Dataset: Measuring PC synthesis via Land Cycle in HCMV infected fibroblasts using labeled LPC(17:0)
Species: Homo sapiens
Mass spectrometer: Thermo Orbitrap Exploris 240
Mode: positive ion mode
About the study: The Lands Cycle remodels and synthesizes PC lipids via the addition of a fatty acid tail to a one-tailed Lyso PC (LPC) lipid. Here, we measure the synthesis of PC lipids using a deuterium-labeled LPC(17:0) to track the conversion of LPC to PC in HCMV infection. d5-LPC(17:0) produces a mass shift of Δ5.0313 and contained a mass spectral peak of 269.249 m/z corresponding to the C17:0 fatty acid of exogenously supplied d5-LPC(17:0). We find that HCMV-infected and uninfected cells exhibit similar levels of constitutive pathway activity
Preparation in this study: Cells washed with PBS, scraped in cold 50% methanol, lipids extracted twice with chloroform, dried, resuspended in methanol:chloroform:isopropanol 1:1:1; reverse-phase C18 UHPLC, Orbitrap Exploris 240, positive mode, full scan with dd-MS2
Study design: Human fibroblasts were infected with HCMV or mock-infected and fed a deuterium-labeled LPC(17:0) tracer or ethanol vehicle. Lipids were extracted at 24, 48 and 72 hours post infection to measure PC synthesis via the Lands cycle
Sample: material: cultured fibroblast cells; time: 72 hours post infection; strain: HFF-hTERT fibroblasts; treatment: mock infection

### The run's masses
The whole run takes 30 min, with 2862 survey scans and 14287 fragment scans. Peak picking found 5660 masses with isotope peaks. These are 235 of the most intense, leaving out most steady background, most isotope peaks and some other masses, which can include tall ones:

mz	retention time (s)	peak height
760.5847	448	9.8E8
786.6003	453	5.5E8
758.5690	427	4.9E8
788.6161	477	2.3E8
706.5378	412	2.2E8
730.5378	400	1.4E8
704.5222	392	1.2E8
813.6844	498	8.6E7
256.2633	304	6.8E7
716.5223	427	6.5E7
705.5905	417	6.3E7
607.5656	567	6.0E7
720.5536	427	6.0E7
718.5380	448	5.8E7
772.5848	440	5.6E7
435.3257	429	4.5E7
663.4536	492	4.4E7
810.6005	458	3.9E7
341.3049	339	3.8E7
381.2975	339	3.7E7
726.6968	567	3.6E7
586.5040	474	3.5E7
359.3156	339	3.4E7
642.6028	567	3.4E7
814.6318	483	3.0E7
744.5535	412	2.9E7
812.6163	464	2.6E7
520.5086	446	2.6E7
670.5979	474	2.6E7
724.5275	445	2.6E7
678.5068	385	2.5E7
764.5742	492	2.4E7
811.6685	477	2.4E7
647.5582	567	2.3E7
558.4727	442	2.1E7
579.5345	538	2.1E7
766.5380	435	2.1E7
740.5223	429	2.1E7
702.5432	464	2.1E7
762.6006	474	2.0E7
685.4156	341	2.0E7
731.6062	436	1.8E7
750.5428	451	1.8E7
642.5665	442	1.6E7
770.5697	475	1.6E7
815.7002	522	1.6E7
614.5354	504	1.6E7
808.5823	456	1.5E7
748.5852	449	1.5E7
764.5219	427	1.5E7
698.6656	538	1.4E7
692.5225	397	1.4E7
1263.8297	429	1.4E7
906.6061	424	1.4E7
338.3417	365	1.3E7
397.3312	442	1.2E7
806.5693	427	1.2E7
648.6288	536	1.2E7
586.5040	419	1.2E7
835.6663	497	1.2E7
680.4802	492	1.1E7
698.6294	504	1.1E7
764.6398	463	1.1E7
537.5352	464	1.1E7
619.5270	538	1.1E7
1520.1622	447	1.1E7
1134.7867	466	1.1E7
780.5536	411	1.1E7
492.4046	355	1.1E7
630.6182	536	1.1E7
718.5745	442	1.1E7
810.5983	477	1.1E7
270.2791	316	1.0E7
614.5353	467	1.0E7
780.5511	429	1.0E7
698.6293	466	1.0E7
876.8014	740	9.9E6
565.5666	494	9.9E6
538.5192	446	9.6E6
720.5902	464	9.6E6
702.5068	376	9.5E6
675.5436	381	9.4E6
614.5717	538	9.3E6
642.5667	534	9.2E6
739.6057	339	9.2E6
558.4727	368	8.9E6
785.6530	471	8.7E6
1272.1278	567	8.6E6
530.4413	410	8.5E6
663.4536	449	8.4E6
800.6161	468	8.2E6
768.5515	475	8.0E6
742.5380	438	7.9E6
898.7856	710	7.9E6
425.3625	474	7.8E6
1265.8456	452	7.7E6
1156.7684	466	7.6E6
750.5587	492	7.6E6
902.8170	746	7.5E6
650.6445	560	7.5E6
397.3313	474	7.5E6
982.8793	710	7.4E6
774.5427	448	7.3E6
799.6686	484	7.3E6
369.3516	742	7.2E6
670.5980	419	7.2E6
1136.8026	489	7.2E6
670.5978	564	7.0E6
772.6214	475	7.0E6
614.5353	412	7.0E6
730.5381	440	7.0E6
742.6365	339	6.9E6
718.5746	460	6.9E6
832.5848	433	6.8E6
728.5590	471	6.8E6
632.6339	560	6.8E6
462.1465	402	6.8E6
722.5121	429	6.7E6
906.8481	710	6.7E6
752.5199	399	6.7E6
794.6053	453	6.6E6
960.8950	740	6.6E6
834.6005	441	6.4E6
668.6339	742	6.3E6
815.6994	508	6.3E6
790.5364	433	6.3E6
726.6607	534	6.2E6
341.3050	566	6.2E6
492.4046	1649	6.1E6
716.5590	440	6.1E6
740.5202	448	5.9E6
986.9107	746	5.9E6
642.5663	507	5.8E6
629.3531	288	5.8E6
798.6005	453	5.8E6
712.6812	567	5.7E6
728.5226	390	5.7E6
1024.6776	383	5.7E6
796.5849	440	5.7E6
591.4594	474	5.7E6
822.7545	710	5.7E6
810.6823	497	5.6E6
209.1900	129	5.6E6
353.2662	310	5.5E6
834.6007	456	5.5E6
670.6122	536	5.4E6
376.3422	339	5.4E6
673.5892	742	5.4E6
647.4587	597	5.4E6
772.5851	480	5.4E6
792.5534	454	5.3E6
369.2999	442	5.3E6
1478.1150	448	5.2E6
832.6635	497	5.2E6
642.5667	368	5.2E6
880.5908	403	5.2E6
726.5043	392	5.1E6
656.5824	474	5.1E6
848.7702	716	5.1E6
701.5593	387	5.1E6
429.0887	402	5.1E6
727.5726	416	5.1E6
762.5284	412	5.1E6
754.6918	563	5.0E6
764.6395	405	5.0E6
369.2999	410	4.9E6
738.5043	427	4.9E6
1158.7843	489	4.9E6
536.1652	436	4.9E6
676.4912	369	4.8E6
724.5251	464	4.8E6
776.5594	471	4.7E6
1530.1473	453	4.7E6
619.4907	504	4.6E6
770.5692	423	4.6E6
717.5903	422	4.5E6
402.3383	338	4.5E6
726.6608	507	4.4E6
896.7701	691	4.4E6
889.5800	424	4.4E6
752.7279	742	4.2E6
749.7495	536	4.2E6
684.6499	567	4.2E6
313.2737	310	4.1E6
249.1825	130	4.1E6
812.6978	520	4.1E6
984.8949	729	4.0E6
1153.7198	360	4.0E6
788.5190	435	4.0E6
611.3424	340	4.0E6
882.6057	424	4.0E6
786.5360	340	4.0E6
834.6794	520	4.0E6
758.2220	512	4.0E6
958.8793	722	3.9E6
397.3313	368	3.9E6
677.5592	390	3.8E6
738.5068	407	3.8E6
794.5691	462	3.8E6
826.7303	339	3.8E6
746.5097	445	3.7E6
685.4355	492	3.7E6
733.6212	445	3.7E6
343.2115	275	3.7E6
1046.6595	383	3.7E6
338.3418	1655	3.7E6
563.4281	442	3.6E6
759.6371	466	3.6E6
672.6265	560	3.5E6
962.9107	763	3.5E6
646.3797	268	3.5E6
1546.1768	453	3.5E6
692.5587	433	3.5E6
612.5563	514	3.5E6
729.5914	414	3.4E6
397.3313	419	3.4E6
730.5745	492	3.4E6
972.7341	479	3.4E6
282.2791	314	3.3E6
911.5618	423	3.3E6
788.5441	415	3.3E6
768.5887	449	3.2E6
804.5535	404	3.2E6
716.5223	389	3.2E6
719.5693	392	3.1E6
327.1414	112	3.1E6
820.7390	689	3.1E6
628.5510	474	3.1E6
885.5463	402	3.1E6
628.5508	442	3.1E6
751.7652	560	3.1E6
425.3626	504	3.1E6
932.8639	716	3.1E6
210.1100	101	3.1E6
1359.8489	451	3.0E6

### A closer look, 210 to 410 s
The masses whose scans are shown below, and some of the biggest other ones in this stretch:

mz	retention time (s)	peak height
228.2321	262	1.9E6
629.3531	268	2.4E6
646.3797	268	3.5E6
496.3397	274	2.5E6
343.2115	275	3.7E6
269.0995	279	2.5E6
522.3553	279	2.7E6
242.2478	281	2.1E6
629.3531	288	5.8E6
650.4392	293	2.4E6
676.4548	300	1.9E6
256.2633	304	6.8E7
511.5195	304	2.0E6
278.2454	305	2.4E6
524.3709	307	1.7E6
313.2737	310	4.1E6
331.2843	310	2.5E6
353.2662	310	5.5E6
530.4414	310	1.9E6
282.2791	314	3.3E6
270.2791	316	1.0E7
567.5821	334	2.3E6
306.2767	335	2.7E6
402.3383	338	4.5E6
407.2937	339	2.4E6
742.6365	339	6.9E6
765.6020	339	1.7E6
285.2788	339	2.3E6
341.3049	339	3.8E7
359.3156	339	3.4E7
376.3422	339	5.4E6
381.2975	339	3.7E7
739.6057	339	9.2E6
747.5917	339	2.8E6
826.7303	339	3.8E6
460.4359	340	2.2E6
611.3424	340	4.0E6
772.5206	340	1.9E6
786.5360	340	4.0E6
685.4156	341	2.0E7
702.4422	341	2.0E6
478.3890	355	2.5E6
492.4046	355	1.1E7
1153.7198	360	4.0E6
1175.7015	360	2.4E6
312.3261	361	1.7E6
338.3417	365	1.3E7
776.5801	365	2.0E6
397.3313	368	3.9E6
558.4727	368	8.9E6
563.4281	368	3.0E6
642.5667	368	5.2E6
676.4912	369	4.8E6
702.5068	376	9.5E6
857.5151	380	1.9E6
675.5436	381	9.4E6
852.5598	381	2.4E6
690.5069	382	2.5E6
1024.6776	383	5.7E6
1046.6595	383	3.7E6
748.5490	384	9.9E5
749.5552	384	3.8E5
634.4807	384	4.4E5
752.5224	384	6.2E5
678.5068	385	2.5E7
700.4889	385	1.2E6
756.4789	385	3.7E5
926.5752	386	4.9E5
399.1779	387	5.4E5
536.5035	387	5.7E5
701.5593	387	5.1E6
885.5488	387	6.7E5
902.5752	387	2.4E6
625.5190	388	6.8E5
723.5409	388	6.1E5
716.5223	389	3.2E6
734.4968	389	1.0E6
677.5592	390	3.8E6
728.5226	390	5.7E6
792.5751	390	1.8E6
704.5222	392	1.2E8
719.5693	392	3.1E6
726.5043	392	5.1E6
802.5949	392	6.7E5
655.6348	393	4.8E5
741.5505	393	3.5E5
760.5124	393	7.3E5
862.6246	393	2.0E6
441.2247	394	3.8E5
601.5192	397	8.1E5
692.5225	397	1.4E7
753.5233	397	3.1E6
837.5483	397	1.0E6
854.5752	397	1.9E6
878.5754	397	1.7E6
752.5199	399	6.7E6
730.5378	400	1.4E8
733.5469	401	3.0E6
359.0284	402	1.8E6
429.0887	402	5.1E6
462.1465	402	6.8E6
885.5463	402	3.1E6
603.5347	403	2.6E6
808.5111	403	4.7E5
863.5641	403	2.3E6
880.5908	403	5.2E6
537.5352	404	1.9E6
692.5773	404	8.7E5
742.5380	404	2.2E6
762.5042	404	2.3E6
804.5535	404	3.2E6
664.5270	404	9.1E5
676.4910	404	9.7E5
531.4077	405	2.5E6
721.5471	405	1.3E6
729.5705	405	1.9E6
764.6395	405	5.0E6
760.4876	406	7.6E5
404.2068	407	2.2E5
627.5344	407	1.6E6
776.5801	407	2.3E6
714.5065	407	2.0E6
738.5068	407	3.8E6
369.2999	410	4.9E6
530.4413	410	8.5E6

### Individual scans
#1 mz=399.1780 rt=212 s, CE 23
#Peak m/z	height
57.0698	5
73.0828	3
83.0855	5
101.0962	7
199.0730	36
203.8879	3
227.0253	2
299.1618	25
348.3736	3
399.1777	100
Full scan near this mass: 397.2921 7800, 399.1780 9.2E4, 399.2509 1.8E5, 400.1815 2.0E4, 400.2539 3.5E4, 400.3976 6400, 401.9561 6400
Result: Ion formula probably C21H28NaO6+. This scan alone may not settle the call. The spectrum may be mixed.
Peak assignments:
m/z 57.0698 C4H9+
m/z 83.0855 C6H11+
m/z 101.0962 C6H13O+
m/z 199.0730 C11H12NaO2+
m/z 299.1618 C17H24NaO3+ (C4H4O3 lost)
m/z 399.1777 precursor

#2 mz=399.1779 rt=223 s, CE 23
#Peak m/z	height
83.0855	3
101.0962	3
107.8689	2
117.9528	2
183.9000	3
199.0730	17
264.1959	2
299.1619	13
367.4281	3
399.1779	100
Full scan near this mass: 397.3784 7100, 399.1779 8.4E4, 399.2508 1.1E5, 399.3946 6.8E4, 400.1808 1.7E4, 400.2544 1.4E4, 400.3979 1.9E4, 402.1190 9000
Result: Ion formula probably C21H28NaO6+. This scan alone may not settle the call. The spectrum may be mixed.
Peak assignments:
m/z 83.0855 C6H11+
m/z 101.0962 C6H13O+
m/z 199.0730 C11H12NaO2+
m/z 299.1619 C17H24NaO3+ (C4H4O3 lost)
m/z 399.1779 precursor

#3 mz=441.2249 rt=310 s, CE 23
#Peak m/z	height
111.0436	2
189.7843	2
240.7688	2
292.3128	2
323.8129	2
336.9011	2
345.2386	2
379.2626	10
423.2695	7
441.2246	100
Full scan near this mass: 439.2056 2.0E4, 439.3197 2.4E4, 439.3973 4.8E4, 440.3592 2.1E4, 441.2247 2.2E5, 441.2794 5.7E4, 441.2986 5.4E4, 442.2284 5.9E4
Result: Ion formula probably C24H34NaO6+. Another ion of the same compound would help confirm this.

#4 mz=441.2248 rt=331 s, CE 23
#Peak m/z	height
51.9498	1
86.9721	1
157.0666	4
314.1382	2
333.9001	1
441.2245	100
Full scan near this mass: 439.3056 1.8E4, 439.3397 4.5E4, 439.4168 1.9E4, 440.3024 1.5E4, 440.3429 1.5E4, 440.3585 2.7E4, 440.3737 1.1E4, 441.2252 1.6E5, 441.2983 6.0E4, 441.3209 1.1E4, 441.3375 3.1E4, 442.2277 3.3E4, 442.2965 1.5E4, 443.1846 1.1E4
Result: Ion formula probably C24H34NaO6+. This scan alone may not settle the call.

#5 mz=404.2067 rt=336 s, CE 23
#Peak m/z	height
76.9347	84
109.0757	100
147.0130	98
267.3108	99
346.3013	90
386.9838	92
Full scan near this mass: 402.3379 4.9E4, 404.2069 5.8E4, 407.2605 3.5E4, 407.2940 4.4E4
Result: Ion formula probably C22H30NO6+. This scan alone may not settle the call. Much of the strong signal is not assigned to this ion.

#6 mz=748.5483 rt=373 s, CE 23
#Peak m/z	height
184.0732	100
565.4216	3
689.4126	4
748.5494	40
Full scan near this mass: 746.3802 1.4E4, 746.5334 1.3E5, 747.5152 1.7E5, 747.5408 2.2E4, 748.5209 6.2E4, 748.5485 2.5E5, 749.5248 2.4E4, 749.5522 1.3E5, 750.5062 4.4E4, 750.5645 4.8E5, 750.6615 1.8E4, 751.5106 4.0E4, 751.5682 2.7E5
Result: Likely formula C40H78NO9P ([M+H]+, ion C40H79NO9P+). Class: Glycerophospholipids.
Peak assignments:
m/z 184.0732 C5H15NO4P+
m/z 748.5494 precursor

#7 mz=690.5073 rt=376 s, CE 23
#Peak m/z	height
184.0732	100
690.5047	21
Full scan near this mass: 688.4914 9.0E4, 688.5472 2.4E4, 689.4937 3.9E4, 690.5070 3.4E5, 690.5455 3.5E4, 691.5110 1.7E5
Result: Likely formula C37H72NO8P ([M+H]+, ion C37H73NO8P+). Class: Glycerophospholipids.
Peak assignments:
m/z 184.0732 C5H15NO4P+
m/z 690.5047 precursor

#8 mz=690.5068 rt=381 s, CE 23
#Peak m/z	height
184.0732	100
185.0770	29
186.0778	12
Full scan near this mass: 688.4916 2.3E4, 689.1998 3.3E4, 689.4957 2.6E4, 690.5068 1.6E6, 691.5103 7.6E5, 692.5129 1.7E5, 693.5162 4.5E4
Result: PC 29:1, C37H72NO8P, [M+H]+; phosphatidylcholine by its class-specific fragments. Only the total of carbons and double bonds is known.
Peak assignments:
m/z 184.0732 C5H15NO4P+

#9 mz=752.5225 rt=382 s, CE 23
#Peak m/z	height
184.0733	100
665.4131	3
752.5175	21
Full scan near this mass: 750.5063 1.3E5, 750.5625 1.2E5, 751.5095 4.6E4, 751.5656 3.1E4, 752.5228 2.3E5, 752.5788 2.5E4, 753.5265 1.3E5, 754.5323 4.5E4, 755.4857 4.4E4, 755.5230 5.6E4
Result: Fragments are those of a phosphatidylcholine. Mass fits PC 34:5, C42H74NO8P, as [M+H]+.
Peak assignments:
m/z 184.0733 C5H15NO4P+
m/z 752.5175 precursor

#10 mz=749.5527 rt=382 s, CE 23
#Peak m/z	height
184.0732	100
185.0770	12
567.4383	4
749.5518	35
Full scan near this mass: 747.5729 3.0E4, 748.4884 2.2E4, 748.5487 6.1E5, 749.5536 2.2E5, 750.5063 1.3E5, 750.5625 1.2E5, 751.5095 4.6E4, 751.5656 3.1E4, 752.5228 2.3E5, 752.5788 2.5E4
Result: Likely the lipid PS O-34:1 (C40H78NO9P, [M+H]+). What was isolated is the M+1 isotope of that ion.

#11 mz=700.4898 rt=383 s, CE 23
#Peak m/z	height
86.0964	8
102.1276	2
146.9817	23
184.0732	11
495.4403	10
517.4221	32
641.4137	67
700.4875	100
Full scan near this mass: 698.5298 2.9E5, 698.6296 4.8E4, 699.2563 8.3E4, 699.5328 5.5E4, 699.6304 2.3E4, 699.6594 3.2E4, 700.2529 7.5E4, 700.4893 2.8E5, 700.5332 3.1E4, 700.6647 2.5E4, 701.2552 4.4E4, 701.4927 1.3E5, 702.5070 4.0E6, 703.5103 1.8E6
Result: Lipid PC 28:0 (C36H72NO8P, [M+Na]+), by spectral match. Class: phosphatidylcholine.
Peak assignments:
m/z 86.0964 C5H12N+
m/z 146.9817 C2H5NaO4P+
m/z 495.4403 C31H59O4+
m/z 517.4221 C31H58NaO4+ (C5H14NO4P lost)
m/z 641.4137 C33H63NaO8P+ (C3H9N lost)
m/z 700.4875 precursor

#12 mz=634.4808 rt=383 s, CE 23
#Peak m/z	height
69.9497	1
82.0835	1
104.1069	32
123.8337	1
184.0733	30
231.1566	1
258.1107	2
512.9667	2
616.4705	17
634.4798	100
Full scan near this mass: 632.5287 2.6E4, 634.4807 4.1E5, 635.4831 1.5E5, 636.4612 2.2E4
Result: Likely formula C34H68NO7P ([M+H]+, ion C34H69NO7P+). Class: Glycerophospholipids.
Peak assignments:
m/z 104.1069 C5H14NO+
m/z 184.0733 C5H15NO4P+
m/z 258.1107 C8H21NO6P+
m/z 616.4705 C34H67NO6P+ (H2O lost)
m/z 634.4798 precursor

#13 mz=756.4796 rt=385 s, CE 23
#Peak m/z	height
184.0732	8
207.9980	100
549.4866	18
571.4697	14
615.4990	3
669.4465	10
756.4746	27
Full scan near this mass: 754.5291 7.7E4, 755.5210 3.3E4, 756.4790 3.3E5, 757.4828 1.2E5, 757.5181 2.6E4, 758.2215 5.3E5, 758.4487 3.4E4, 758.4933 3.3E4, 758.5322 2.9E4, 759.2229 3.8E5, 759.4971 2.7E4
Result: Likely formula C38H72NO10P ([M+Na]+, ion C38H72NNaO10P+). Class: Glycerophospholipids.
Peak assignments:
m/z 207.9980 C3H8NNaO6P+
m/z 571.4697 C35H64NaO4+ (C3H8NO6P lost)
m/z 669.4465 C35H67NaO8P+ (C3H5NO2 lost)
m/z 756.4746 precursor

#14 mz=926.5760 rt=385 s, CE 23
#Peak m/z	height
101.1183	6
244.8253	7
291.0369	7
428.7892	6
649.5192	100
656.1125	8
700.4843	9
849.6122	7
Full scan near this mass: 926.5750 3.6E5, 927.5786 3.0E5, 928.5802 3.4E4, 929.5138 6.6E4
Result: PI 40:7, C49H81O13P, [M+NH4]+; phosphatidylinositol by its class-specific fragments.
Peak assignments:
m/z 649.5192 C43H69O4+

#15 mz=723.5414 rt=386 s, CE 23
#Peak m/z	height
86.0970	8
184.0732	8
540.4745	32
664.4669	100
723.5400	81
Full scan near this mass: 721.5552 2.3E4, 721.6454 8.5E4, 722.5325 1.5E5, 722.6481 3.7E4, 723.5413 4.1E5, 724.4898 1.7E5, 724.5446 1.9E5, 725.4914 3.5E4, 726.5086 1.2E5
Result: A weak lead: SM 34:2;O2, C39H77N2O6P, [M+Na]+.
Peak assignments:
m/z 86.0970 C5H12N+
m/z 540.4745 C34H63NNaO2+ (C5H14NO4P lost)
m/z 664.4669 C36H68NNaO6P+ (C3H9N lost)
m/z 723.5400 precursor

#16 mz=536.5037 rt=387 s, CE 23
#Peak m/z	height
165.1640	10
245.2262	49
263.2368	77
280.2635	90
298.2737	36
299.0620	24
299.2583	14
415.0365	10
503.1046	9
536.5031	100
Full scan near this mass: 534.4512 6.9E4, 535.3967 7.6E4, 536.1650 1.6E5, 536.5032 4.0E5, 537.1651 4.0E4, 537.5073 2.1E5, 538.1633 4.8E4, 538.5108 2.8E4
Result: The ion is C34H66NO3+.
Peak assignments:
m/z 165.1640 C12H21+
m/z 245.2262 C18H29+
m/z 263.2368 C18H31O+
m/z 280.2635 C18H34NO+
m/z 298.2737 C18H36NO2+
m/z 299.2583 C18H35O3+
m/z 536.5031 precursor

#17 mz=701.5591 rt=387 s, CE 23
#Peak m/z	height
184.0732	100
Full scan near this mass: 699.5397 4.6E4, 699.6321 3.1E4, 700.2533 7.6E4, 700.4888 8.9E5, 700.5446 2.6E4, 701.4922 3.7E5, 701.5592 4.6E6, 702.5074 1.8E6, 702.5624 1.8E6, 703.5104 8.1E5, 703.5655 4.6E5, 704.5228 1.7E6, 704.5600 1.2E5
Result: Comes out with scan 15, and the two masses fit one molecule, C39H77N2O6P, as [M+Na]+ there and [M+H]+ here. That would make the ion C39H78N2O6P+.
Peak assignments:
m/z 184.0732 C5H15NO4P+

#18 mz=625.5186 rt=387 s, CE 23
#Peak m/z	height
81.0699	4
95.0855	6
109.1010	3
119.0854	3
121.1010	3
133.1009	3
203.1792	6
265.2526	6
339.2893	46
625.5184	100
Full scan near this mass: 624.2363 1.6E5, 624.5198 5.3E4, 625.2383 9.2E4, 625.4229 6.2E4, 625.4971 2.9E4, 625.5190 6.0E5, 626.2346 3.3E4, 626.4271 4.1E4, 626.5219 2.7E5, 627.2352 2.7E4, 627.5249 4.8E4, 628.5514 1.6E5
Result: The ion is C41H69O4+. Class: Glycerolipids.
Peak assignments:
m/z 81.0699 C6H9+
m/z 95.0855 C7H11+
m/z 109.1010 C8H13+
m/z 119.0854 C9H11+
m/z 121.1010 C9H13+
m/z 133.1009 C10H13+
m/z 203.1792 C15H23+
m/z 265.2526 C18H33O+
m/z 339.2893 C21H39O3+
m/z 625.5184 precursor

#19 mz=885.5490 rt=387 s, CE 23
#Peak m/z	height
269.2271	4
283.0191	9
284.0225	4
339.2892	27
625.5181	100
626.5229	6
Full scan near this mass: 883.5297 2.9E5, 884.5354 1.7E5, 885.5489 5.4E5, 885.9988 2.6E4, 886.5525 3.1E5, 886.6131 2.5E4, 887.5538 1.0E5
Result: Likely formula C47H81O13P ([M+H]+, ion C47H82O13P+). Class: Glycerophospholipids.
Peak assignments:
m/z 269.2271 C20H29+
m/z 339.2892 C21H39O3+

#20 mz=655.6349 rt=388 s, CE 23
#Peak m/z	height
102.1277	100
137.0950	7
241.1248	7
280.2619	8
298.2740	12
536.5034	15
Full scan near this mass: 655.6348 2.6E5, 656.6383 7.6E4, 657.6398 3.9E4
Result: Ranked ion formulas (unconfirmed): C40H83N2O4+ 0.24. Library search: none.

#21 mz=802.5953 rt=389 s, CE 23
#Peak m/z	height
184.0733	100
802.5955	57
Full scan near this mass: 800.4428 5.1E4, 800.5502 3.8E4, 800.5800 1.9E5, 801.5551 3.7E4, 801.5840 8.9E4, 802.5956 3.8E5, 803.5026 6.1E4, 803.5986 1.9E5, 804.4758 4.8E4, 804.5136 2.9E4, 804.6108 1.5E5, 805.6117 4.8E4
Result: [M+H]+ of PC 36:2;O, C44H84NO9P.
Peak assignments:
m/z 184.0733 C5H15NO4P+
m/z 802.5955 precursor

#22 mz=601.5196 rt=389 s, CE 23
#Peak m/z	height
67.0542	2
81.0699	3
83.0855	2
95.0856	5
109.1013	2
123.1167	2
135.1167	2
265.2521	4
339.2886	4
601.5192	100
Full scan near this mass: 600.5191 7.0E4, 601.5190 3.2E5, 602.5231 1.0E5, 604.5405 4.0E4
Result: The ion is C39H69O4+. Class: Glycerolipids.
Peak assignments:
m/z 67.0542 C5H7+
m/z 81.0699 C6H9+
m/z 83.0855 C6H11+
m/z 95.0856 C7H11+
m/z 109.1013 C8H13+
m/z 123.1167 C9H15+
m/z 135.1167 C10H15+
m/z 265.2521 C18H33O+
m/z 339.2886 C21H39O3+
m/z 601.5192 precursor

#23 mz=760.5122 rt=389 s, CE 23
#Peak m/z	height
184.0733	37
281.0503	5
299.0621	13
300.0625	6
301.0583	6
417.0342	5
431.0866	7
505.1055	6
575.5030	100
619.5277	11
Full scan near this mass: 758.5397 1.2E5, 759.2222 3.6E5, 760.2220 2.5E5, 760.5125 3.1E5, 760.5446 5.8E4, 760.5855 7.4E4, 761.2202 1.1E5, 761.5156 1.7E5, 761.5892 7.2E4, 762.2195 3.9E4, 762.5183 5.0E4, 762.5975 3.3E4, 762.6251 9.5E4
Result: Likely formula C40H74NO10P ([M+H]+, ion C40H75NO10P+). Class: Glycerophospholipids.
Peak assignments:
m/z 184.0733 C5H15NO4P+
m/z 575.5030 C37H67O4+ (C3H8NO6P lost)
m/z 619.5277 C39H71O5+ (CH4NO5P lost)

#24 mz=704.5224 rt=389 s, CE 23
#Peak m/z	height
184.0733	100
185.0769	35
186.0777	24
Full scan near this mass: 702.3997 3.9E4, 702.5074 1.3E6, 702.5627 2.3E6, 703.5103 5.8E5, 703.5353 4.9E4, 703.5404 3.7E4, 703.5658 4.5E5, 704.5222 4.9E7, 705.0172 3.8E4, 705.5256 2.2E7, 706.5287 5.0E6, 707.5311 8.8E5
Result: [M+H]+ of PC 30:1, C38H74NO8P. Another ion of the same compound would help confirm this.
Peak assignments:
m/z 184.0733 C5H15NO4P+

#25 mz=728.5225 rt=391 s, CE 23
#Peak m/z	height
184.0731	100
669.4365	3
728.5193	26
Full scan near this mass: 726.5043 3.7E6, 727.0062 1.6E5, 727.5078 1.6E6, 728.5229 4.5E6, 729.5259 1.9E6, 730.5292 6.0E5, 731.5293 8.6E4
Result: [M+H]+ of PC 32:3, C40H74NO8P.
Peak assignments:
m/z 184.0731 C5H15NO4P+
m/z 728.5193 precursor

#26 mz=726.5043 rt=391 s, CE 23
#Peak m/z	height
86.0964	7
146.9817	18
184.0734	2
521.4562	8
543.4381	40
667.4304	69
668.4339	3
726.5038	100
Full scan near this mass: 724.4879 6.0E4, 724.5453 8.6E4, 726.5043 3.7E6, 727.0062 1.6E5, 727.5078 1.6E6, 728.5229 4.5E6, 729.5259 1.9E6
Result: Comes out with scan 24, and together they fit one molecule, C38H74NO8P, as [M+H]+ there and [M+Na]+ here. That would make the ion C38H74NNaO8P+.
Peak assignments:
m/z 86.0964 C5H12N+
m/z 146.9817 C2H5NaO4P+
m/z 521.4562 C33H61O4+
m/z 543.4381 C33H60NaO4+ (C5H14NO4P lost)
m/z 667.4304 C35H65NaO8P+ (C3H9N lost)
m/z 726.5038 precursor

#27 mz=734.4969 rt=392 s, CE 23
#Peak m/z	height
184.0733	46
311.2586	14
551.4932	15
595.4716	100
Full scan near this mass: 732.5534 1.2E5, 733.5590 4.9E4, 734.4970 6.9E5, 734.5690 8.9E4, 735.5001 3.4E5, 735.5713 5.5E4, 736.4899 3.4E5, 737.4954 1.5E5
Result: Likely formula C38H72NO10P ([M+H]+, ion C38H73NO10P+). Class: Glycerophospholipids.
Peak assignments:
m/z 184.0733 C5H15NO4P+
m/z 311.2586 C19H35O3+
m/z 595.4716 C35H66NO4P+•

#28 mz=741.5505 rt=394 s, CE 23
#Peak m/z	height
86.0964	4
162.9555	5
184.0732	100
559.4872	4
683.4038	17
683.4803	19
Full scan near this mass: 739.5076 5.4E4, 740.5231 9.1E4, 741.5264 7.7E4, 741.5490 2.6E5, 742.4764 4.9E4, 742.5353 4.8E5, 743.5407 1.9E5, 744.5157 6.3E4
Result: The ion is C39H79N2NaO7P+. Another ion of the same compound would help confirm this.
Peak assignments:
m/z 86.0964 C5H12N+

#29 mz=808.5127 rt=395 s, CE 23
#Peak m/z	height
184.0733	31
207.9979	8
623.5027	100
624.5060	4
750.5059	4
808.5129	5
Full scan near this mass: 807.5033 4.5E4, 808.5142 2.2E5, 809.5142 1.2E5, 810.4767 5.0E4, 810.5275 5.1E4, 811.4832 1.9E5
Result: Likely formula C44H74NO10P ([M+H]+, ion C44H75NO10P+). Class: Glycerophospholipids.
Peak assignments:
m/z 184.0733 C5H15NO4P+
m/z 623.5027 C41H67O4+ (C3H8NO6P lost)
m/z 808.5129 precursor

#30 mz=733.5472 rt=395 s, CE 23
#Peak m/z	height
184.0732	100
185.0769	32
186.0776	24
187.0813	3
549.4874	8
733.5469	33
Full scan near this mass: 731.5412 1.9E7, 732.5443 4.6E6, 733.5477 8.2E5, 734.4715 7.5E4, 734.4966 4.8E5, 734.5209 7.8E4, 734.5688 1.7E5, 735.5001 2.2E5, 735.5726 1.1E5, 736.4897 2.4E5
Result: Ion formula probably C39H78N2O8P+. Another ion of the same compound would help confirm this.
Peak assignments:
m/z 184.0732 C5H15NO4P+
m/z 549.4874 C35H65O4+ (C4H13N2O4P lost)
m/z 733.5469 precursor

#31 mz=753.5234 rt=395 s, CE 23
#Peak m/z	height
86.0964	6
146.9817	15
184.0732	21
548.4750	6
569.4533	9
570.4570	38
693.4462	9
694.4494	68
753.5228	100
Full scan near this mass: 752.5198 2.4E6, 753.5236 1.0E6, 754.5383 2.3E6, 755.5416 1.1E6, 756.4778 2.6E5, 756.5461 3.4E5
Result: The ion is C40H76NNaO8P+. Class: Glycerophospholipids. What was isolated is the M+1 isotope of that ion.

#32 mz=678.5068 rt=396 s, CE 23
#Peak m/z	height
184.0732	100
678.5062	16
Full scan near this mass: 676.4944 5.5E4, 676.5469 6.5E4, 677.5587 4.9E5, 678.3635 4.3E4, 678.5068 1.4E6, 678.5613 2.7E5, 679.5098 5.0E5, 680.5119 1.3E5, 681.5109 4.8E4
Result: This mass peaks at the same time as that of scan 11, and together they fit one molecule, C36H72NO8P, as [M+Na]+ there and [M+H]+ here. [M+H]+ of PC 28:0, C36H72NO8P.
Peak assignments:
m/z 184.0732 C5H15NO4P+
m/z 678.5062 precursor

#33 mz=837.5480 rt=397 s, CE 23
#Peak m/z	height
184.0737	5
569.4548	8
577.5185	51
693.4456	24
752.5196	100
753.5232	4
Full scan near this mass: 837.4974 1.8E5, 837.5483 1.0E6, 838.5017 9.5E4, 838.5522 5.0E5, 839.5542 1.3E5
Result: Likely formula C43H81O13P ([M+H]+, ion C43H82O13P+). Class: Glycerophospholipids.
Peak assignments:
m/z 569.4548 C30H66O7P+
m/z 577.5185 C37H69O4+

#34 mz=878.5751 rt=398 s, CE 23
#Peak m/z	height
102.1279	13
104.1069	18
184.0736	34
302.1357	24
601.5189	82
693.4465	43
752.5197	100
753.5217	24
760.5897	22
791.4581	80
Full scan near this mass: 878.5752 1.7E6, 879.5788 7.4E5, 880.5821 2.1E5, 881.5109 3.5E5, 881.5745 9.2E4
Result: The ion is C45H85NO13P+. Class: Glycerophospholipids. Another ion of the same compound would help confirm this.
Peak assignments:
m/z 102.1279 C6H16N+
m/z 104.1069 C5H14NO+
m/z 184.0736 C5H15NO4P+
m/z 302.1357 C10H25NO7P+
m/z 601.5189 C39H69O4+

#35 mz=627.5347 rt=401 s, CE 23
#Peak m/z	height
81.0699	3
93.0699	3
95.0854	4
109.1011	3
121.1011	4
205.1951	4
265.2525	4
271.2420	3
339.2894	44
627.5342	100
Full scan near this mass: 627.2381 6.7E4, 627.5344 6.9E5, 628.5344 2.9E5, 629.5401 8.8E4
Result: The ion is C41H71O4+. Class: Glycerolipids.
Peak assignments:
m/z 81.0699 C6H9+
m/z 93.0699 C7H9+
m/z 95.0854 C7H11+
m/z 109.1011 C8H13+
m/z 121.1011 C9H13+
m/z 205.1951 C15H25+
m/z 265.2525 C18H33O+
m/z 271.2420 C20H31+
m/z 339.2894 C21H39O3+
m/z 627.5342 precursor

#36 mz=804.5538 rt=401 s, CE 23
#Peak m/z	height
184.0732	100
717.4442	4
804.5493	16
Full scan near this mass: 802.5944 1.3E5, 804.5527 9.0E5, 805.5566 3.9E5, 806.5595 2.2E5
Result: Likely formula C46H78NO8P ([M+H]+, ion C46H79NO8P+). Class: Glycerophospholipids.
Peak assignments:
m/z 184.0732 C5H15NO4P+
m/z 804.5493 precursor

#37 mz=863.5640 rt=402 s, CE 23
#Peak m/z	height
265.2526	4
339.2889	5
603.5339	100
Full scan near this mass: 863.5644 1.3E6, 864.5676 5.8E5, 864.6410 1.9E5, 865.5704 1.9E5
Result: Likely formula C45H83O13P ([M+H]+, ion C45H84O13P+). Class: Glycerophospholipids.
Peak assignments:
m/z 265.2526 C18H33O+
m/z 339.2889 C21H39O3+
m/z 603.5339 C39H71O4+

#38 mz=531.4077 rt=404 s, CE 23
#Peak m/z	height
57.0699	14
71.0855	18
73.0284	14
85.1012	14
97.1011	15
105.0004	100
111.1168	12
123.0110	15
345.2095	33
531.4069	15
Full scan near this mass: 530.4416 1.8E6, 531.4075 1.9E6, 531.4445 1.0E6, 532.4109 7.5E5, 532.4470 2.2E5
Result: Likely formula C30H58O5S ([M+H]+, ion C30H59O5S+). Class: Carboxylic acids and derivatives.
Peak assignments:
m/z 57.0699 C4H9+
m/z 71.0855 C5H11+
m/z 73.0284 C3H5O2+
m/z 85.1012 C6H13+
m/z 97.1011 C7H13+
m/z 105.0004 C3H5O2S+
m/z 111.1168 C8H15+
m/z 123.0110 C3H7O3S+
m/z 345.2095 C18H33O4S+ (C12H26O lost)
m/z 531.4069 precursor
Structure candidates for C30H58O5S [M+H]+, most likely first:
0.44 Didodecyl 3,3'-sulphinylbispropionate, CCCCCCCCCCCCOC(=O)CC[S+]([O-])CCC(=O)OCCCCCCCCCCCC
0.04 CCCCCCCCCCCCOC(=O)CCSCCC(=O)OCCCCCCC(O)CCCCC
0.03 CCCCCCCCCCCCOC(=O)CCSCC(O)C(=O)OCCCCCCCCCCCC
0.03 CCCCCCCCCCCCOC(=O)CCSCCC(=O)OCCCCCCCCCCCCO (in silico)
0.46 not listed

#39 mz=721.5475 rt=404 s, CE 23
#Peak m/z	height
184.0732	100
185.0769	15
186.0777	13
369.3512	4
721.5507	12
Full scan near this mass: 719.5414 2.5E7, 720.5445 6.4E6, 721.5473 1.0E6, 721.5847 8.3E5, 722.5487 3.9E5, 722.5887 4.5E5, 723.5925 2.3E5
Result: A weak lead: PC 30:1, C38H74NO8P, [M+NH4]+. Another ion of the same compound would help confirm this.
Peak assignments:
m/z 184.0732 C5H15NO4P+
m/z 721.5507 precursor

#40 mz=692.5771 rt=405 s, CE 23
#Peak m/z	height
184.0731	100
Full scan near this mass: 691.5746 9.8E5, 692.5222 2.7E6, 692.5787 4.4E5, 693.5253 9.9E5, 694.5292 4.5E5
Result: Likely the lipid SM 33:0;O2 (C38H79N2O6P, [M+H]+). What was isolated is the M+1 isotope of that ion. The spectrum may be mixed.

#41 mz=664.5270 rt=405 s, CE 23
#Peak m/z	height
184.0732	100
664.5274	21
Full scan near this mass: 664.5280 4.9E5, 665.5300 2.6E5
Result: [M+H]+ of PC O-28:0, C36H74NO7P.
Peak assignments:
m/z 184.0732 C5H15NO4P+
m/z 664.5274 precursor

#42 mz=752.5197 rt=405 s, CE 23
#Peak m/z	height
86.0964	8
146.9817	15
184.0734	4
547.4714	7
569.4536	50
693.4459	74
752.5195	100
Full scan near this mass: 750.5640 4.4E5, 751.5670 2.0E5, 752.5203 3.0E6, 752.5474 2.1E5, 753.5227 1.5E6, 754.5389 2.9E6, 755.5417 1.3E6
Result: Likely formula C40H76NO8P ([M+Na]+, ion C40H76NNaO8P+). Class: Glycerophospholipids.
Peak assignments:
m/z 86.0964 C5H12N+
m/z 146.9817 C2H5NaO4P+
m/z 547.4714 C35H63O4+
m/z 693.4459 C37H67NaO8P+ (C3H9N lost)
m/z 752.5195 precursor

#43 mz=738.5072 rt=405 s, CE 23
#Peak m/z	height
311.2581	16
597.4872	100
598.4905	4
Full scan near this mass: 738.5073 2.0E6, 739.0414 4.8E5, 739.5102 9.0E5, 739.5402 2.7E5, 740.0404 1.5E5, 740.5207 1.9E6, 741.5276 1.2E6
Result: [M+H]+ of PE 36:5, C41H72NO8P (rule-based lipid annotation).
Peak assignments:
m/z 311.2581 C19H35O3+
m/z 597.4872 C39H65O4+ (C2H8NO4P lost)

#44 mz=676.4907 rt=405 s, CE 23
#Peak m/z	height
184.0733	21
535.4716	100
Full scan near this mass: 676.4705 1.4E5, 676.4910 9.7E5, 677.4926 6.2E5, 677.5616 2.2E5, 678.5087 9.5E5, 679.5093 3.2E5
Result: The ion is C36H71NO8P+. Class: Glycerophospholipids.
Peak assignments:
m/z 184.0733 C5H15NO4P+
m/z 535.4716 C34H63O4+ (C2H8NO4P lost)

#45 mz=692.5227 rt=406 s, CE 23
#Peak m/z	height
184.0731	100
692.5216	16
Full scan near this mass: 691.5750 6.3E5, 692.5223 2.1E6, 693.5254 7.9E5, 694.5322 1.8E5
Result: Likely formula C37H74NO8P ([M+H]+, ion C37H75NO8P+). Class: Glycerophospholipids.
Peak assignments:
m/z 184.0731 C5H15NO4P+
m/z 692.5216 precursor

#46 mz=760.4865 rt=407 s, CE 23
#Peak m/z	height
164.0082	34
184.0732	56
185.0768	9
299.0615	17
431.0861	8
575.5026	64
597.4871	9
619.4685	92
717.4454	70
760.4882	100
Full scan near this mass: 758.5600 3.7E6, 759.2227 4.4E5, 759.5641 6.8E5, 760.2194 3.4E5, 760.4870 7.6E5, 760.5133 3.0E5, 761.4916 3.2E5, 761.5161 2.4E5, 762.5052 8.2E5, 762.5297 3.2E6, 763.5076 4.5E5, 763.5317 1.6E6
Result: Elutes with scan 43, and the two masses fit one molecule, C41H72NO8P, as [M+H]+ there and [M+Na]+ here. That would make the ion C41H72NNaO8P+.
Peak assignments:
m/z 164.0082 C2H8NNaO4P+
m/z 575.5026 C37H67O4+ (C4H5NNaO4P lost)
m/z 597.4871 C39H65O4+ (C2H7NNaO4P lost)
m/z 619.4685 C39H64NaO4+ (C2H8NO4P lost)
m/z 717.4454 C39H67NaO8P+ (C2H5N lost)
m/z 760.4882 precursor

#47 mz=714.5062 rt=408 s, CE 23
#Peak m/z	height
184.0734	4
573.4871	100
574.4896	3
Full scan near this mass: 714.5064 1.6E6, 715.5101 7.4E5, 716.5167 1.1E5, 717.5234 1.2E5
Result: Fragments are those of a phosphatidylethanolamine. Mass fits PE 34:3, C39H72NO8P, as [M+H]+.
Peak assignments:
m/z 573.4871 C37H65O4+ (C2H8NO4P lost)

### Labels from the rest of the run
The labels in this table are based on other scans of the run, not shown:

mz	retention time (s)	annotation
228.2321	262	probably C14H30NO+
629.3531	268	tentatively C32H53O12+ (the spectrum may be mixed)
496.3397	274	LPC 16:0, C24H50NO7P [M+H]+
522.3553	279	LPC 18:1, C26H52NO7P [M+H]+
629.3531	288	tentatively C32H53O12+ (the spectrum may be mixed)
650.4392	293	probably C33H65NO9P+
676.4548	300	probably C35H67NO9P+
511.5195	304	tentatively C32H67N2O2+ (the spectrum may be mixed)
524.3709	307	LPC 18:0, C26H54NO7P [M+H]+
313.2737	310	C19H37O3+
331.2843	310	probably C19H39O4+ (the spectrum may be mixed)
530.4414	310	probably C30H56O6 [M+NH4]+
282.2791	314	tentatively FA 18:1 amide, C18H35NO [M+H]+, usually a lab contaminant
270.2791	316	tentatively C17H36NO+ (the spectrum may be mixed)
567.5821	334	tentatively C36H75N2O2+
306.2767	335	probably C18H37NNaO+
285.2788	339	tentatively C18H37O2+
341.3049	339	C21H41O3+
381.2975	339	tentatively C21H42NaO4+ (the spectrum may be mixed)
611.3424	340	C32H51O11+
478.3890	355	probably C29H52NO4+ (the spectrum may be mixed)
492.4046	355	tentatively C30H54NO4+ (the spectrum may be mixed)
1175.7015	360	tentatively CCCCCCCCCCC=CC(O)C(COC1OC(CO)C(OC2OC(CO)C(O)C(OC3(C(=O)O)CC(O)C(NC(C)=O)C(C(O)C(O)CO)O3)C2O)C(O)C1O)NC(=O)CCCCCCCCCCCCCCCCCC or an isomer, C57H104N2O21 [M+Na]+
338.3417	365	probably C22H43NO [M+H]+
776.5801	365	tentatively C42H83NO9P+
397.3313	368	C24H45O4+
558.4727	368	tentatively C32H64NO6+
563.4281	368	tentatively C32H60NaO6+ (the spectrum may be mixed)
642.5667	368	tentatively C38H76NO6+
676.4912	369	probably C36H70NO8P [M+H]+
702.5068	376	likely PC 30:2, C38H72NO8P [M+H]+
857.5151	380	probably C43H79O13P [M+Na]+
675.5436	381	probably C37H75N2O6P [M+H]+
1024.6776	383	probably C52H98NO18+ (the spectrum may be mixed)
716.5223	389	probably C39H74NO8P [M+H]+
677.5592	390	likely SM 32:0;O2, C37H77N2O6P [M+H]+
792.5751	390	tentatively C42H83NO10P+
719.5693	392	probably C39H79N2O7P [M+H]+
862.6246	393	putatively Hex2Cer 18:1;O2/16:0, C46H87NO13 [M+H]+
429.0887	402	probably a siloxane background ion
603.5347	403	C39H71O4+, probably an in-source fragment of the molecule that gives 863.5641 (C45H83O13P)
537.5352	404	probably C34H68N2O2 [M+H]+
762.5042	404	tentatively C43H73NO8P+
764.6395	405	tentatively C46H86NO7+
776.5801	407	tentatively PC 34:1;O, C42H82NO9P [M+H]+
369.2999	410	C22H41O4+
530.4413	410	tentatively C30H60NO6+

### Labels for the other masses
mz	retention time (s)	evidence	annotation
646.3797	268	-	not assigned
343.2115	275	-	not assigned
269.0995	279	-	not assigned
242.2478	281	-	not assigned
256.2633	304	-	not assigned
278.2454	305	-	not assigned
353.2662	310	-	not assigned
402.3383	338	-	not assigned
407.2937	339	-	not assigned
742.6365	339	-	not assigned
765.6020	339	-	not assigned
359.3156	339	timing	probably [M+H]+ of the molecule that gives 381.2975 (tentatively C21H42O4)
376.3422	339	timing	probably [M+NH4]+ of the molecule that gives 381.2975 (tentatively C21H42O4)
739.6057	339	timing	probably [2M+Na]+ of the molecule that gives 381.2975 (tentatively C21H42O4)
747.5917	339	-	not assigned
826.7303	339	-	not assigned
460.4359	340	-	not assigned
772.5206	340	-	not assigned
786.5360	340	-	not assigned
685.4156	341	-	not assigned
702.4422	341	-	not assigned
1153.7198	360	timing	probably [M+H]+ of the molecule that gives 1175.7015 (C57H104N2O21)
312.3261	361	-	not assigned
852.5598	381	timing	probably [M+NH4]+ of the molecule that gives 857.5151 (C43H79O13P)
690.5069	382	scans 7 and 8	PC 29:1, C37H72NO8P [M+H]+
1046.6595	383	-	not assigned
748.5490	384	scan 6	probably C40H78NO9P [M+H]+
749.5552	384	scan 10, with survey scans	probably an isotope peak of 748.5490
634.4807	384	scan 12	probably C34H68NO7P [M+H]+
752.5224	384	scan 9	PC 34:5, C42H74NO8P [M+H]+
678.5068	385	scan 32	PC 28:0, C36H72NO8P [M+H]+
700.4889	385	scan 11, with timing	probably [M+Na]+ of the molecule that gives 678.5068 (PC 28:0)
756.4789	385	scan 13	probably C38H72NO10P [M+Na]+
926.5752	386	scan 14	PI 40:7, C49H81O13P [M+NH4]+
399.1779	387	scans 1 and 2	tentatively C21H28NaO6+ (the spectrum may be mixed)
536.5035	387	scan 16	C34H66NO3+
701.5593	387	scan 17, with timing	probably [M+H]+ of the molecule that gives 723.5409 (tentatively SM 34:2;O2)
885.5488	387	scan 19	probably C47H81O13P [M+H]+
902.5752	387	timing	probably [M+NH4]+ of the molecule that gives 885.5488 (C47H81O13P)
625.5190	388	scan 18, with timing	C41H69O4+, probably an in-source fragment of the molecule that gives 885.5488 (C47H81O13P)
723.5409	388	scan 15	tentatively SM 34:2;O2, C39H77N2O6P [M+Na]+
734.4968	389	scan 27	probably C38H72NO10P [M+H]+
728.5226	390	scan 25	PC 32:3, C40H74NO8P [M+H]+
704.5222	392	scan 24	likely PC 30:1, C38H74NO8P [M+H]+
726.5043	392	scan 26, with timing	probably [M+Na]+ of the molecule that gives 704.5222 (likely PC 30:1)
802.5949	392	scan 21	PC 36:2;O, C44H84NO9P [M+H]+
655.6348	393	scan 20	not assigned
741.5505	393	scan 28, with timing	probably [M+Na]+ of the molecule that gives 719.5693 (C39H79N2O7P)
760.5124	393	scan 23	probably C40H74NO10P [M+H]+
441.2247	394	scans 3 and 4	tentatively C24H34NaO6+
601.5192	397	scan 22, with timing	C39H69O4+, probably an in-source fragment of the molecule that gives 878.5754 (C45H85NO13P+)
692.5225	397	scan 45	probably C37H74NO8P [M+H]+
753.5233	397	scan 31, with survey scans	probably an isotope peak of 752.5199
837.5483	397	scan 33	probably C43H81O13P [M+H]+
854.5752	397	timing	probably [M+NH4]+ of the molecule that gives 837.5483 (C43H81O13P)
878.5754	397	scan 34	probably C45H85NO13P+
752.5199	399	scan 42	probably C40H76NO8P [M+Na]+
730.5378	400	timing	probably [M+H]+ of the molecule that gives 752.5199 (C40H76NO8P)
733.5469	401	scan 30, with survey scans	probably an isotope peak of 730.5378, and not the ion that its scan alone suggests
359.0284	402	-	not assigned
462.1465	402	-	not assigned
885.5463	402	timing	probably [M+Na]+ of the molecule that gives 863.5641 (C45H83O13P)
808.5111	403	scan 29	probably C44H74NO10P [M+H]+
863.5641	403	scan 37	probably C45H83O13P [M+H]+
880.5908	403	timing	probably [M+NH4]+ of the molecule that gives 863.5641 (C45H83O13P)
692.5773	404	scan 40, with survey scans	probably an isotope peak of 691.5748
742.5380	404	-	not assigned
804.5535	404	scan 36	probably C46H78NO8P [M+H]+
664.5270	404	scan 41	PC O-28:0, C36H74NO7P [M+H]+
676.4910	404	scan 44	C36H71NO8P+
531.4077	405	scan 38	probably C30H58O5S [M+H]+
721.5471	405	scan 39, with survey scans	probably an isotope peak of 718.5378, and not the ion that its scan alone suggests
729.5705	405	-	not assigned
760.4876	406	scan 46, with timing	probably [M+Na]+ of the molecule that gives 738.5068 (PE 36:5)
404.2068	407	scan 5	tentatively C22H30NO6+ (the spectrum may be mixed)
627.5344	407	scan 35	C41H71O4+
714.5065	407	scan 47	PE 34:3, C39H72NO8P [M+H]+
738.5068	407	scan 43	PE 36:5, C41H72NO8P [M+H]+

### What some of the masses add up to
- At 339 s, 4 masses probably come from one molecule, C21H42O4: 381.2975 [M+Na]+, 359.3156 [M+H]+, 376.3422 [M+NH4]+ and 739.6057 [2M+Na]+.
- At 360 s, 2 masses probably come from one molecule, tentatively CCCCCCCCCCC=CC(O)C(COC1OC(CO)C(OC2OC(CO)C(O)C(OC3(C(=O)O)CC(O)C(NC(C)=O)C(C(O)C(O)CO)O3)C2O)C(O)C1O)NC(=O)CCCCCCCCCCCCCCCCCC or an isomer (C57H104N2O21): 1175.7015 [M+Na]+ and 1153.7198 [M+H]+.
- At 380 s, 2 masses probably come from one molecule, C43H79O13P: 857.5151 [M+Na]+ and 852.5598 [M+NH4]+.
- At 385 s, 2 masses probably come from one molecule, PC 28:0 (C36H72NO8P): 678.5068 [M+H]+ and 700.4889 [M+Na]+.
- At 387 s, 3 masses probably come from one molecule, C47H81O13P: 885.5488 [M+H]+, 902.5752 [M+NH4]+ and 625.5190 fragment.
- At 388 s, 2 masses probably come from one molecule, tentatively SM 34:2;O2 (C39H77N2O6P): 723.5409 [M+Na]+ and 701.5593 [M+H]+.
- At 392 s, 2 masses probably come from one molecule, likely PC 30:1 (C38H74NO8P): 704.5222 [M+H]+ and 726.5043 [M+Na]+.
- At 392 s, 2 masses probably come from one molecule, C39H79N2O7P: 719.5693 [M+H]+ and 741.5505 [M+Na]+.
- At 397 s, 2 masses probably come from one molecule, C43H81O13P: 837.5483 [M+H]+ and 854.5752 [M+NH4]+.
- At 399 s, 2 masses probably come from one molecule, C40H76NO8P: 752.5199 [M+Na]+ and 730.5378 [M+H]+.
- At 403 s, 4 masses probably come from one molecule, C45H83O13P: 863.5641 [M+H]+, 885.5463 [M+Na]+, 880.5908 [M+NH4]+ and 603.5347 fragment.
- At 407 s, 2 masses probably come from one molecule, PE 36:5 (C41H72NO8P): 738.5068 [M+H]+ and 760.4876 [M+Na]+.